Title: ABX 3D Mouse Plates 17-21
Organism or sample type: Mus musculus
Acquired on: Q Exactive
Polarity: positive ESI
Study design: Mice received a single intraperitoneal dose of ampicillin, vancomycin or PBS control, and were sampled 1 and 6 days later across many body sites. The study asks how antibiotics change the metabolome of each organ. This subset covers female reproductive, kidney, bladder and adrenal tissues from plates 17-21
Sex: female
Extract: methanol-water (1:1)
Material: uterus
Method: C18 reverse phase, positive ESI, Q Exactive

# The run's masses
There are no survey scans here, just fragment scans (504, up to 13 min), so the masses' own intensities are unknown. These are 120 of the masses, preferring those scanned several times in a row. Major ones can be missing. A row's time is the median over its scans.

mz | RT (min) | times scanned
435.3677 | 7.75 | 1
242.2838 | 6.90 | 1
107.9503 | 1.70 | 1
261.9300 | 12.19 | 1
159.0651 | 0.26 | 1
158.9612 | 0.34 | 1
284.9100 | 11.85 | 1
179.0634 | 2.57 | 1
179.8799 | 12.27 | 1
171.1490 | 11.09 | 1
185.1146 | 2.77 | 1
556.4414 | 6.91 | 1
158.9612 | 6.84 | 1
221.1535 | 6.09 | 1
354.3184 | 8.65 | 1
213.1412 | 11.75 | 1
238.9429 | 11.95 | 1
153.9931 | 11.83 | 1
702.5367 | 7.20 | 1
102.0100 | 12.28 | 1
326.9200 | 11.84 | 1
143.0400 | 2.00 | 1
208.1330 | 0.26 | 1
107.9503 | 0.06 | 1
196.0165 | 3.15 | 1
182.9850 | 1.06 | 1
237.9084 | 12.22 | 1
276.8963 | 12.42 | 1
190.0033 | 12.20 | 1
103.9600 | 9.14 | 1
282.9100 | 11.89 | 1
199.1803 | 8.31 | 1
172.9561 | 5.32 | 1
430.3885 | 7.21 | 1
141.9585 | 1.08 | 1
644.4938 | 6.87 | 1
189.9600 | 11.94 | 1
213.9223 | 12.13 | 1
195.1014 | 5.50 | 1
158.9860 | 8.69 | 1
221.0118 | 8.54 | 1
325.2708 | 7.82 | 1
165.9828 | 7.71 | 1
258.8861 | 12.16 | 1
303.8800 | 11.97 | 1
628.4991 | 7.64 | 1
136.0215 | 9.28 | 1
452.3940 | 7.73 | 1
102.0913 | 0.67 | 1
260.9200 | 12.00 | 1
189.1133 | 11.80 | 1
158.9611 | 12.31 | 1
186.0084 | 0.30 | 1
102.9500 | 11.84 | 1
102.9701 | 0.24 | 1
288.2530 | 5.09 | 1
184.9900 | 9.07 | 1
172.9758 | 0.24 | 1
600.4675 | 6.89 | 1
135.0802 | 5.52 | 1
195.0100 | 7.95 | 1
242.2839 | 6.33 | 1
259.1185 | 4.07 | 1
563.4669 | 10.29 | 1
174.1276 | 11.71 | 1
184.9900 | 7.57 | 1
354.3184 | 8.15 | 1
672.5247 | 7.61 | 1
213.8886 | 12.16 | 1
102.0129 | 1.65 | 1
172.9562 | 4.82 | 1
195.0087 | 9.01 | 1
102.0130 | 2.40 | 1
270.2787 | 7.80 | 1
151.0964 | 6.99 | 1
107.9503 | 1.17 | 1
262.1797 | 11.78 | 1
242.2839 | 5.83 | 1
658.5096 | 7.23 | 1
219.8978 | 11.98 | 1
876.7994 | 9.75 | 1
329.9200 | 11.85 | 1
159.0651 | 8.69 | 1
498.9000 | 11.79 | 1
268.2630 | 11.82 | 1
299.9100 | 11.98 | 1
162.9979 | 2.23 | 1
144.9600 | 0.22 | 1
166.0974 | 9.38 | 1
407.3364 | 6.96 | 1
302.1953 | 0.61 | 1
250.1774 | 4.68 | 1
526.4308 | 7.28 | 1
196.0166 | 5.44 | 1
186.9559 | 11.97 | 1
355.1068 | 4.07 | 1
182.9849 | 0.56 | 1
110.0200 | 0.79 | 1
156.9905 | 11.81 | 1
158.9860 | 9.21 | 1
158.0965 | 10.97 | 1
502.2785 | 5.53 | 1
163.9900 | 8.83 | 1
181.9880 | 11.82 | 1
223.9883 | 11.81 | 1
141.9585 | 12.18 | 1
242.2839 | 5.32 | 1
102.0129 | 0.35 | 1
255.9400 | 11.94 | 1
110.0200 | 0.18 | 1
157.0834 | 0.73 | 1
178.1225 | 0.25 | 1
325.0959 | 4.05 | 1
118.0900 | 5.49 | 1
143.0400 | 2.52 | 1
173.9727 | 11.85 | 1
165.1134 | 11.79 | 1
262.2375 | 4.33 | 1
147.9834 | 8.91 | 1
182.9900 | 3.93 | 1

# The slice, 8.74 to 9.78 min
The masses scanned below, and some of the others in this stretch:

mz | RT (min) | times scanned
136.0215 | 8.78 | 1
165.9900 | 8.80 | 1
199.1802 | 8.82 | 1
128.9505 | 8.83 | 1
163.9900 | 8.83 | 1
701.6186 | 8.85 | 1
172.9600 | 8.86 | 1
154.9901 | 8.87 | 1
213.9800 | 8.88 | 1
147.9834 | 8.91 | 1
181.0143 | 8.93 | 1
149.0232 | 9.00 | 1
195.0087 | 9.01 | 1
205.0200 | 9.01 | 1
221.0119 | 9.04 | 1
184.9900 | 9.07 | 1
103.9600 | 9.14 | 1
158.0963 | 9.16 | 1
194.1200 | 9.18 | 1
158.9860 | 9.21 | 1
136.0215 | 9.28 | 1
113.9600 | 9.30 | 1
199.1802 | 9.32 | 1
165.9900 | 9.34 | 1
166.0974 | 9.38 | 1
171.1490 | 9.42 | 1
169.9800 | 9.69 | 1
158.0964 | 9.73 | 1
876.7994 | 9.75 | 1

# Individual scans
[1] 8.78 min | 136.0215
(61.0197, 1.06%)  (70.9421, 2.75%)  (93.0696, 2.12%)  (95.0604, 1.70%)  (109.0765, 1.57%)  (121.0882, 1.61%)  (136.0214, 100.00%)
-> Reads as inorganic or metal-containing ion. This scan alone may not settle the call.

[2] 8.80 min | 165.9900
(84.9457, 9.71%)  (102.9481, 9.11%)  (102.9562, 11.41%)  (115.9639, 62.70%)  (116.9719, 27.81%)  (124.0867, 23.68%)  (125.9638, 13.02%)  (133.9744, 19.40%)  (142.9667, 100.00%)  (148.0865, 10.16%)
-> Reads as inorganic or metal-containing ion.

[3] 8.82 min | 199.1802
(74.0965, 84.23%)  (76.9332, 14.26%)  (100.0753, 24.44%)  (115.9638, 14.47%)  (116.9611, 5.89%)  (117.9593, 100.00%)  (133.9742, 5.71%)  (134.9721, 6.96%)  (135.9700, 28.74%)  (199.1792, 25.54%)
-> Likely formula C11H22N2O ([M+H]+, ion C11H23N2O+). Much of the strong signal is not assigned to this ion.

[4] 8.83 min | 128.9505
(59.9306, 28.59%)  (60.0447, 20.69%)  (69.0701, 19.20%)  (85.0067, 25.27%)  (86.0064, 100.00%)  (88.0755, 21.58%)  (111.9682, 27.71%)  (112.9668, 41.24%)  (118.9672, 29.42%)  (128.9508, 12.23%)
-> Reads as inorganic or metal-containing ion. This scan alone may not settle the call.

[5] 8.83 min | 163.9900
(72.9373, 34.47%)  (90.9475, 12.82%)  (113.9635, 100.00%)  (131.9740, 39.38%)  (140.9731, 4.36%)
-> Reads as inorganic or metal-containing ion.

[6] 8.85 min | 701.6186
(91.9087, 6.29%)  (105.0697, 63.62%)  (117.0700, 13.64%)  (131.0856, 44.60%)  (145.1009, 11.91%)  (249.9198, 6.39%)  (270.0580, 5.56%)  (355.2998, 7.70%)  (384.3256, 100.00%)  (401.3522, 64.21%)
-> Tentatively CCCCCCC(O)CCCCCCCCCCC(=O)NCc1cccc(CNC(=O)CCCCCCCCCCC(O)CCCCCC)c1 or a related isomer (C44H80N2O4, [M+H]+). Class: Fatty Acyls.
Peak assignments: 401.3522 = C26H45N2O+; 384.3256 = C26H42NO+; 355.2998 = C25H39O+; 145.1009 = C11H13+; 131.0856 = C10H11+; 117.0700 = C9H9+; 105.0697 = C8H9+

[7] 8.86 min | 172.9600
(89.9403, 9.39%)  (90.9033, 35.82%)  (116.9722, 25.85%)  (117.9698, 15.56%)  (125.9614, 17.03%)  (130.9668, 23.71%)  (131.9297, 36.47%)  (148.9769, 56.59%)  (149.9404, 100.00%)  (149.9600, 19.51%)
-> Reads as inorganic or metal-containing ion.

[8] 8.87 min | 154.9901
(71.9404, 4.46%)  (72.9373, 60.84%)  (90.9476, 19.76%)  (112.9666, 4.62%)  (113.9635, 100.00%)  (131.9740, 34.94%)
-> Reads as inorganic or metal-containing ion.

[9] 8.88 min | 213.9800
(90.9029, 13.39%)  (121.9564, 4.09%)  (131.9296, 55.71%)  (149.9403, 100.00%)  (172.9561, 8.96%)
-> Reads as inorganic or metal-containing ion.

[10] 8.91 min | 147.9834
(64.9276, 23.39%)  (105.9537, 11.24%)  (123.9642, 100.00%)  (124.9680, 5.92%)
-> Reads as inorganic or metal-containing ion.

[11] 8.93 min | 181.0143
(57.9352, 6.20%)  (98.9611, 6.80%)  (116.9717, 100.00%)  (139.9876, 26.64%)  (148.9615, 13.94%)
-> Reads as inorganic or metal-containing ion.

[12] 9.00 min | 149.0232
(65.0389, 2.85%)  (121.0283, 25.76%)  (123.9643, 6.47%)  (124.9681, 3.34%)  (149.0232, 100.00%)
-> Ion formula C8H5O3+; adduct and structure open.
Peak assignments: 149.0232 = precursor; 121.0283 = C7H5O2+ (CO lost); 65.0389 = C5H5+ (C3O3 lost)

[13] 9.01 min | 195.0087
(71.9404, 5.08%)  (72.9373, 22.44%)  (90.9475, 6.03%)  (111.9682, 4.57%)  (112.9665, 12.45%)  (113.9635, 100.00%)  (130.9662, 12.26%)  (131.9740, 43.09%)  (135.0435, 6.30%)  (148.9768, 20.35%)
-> Reads as inorganic or metal-containing ion.

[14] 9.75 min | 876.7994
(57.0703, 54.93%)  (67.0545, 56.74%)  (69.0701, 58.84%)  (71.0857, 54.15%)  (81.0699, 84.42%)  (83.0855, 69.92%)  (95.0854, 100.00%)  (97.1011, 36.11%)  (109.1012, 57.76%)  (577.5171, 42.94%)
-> Level 3: TG 52:2 | C55H102O6 | [M+NH4]+. Only the total of carbons and double bonds is known.
Peak assignments: 577.5171 = C37H69O4+; 109.1012 = C8H13+; 97.1011 = C7H13+; 95.0854 = C7H11+; 83.0855 = C6H11+; 81.0699 = C6H9+; 71.0857 = C5H11+; 69.0701 = C5H9+; 67.0545 = C5H7+; 57.0703 = C4H9+

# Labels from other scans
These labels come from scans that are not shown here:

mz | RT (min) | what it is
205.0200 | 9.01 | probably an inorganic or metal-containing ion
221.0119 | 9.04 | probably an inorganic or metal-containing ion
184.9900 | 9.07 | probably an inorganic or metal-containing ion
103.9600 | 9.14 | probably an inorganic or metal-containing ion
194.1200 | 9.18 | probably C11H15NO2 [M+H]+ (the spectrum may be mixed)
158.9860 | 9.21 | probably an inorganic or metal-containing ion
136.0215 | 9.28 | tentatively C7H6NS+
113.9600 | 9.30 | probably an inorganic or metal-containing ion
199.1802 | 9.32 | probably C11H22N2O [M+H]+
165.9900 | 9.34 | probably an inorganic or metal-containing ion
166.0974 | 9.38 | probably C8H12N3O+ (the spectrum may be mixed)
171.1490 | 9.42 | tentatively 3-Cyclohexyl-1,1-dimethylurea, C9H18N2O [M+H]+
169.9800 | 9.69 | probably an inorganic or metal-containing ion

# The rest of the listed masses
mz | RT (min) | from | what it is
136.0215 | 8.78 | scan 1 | probably an inorganic or metal-containing ion
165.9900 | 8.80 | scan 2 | probably an inorganic or metal-containing ion
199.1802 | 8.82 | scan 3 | probably C11H22N2O [M+H]+ (the spectrum may be mixed)
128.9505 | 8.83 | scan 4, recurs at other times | probably an inorganic or metal-containing ion (perhaps background, or a peak's tail)
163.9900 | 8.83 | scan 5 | probably an inorganic or metal-containing ion
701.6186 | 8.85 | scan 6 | tentatively CCCCCCC(O)CCCCCCCCCCC(=O)NCc1cccc(CNC(=O)CCCCCCCCCCC(O)CCCCCC)c1 or an isomer, C44H80N2O4 [M+H]+, usually a lab contaminant
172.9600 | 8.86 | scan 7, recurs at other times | probably an inorganic or metal-containing ion (perhaps background, or a peak's tail)
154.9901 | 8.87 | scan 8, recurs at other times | probably an inorganic or metal-containing ion (perhaps background, or a peak's tail)
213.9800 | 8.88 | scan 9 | probably an inorganic or metal-containing ion
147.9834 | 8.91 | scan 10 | probably an inorganic or metal-containing ion
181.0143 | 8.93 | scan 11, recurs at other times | probably an inorganic or metal-containing ion (perhaps background, or a peak's tail)
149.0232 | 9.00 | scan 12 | C8H5O3+
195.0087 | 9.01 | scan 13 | probably an inorganic or metal-containing ion
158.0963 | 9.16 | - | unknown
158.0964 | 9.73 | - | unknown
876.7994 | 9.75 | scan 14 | TG 52:2, C55H102O6 [M+NH4]+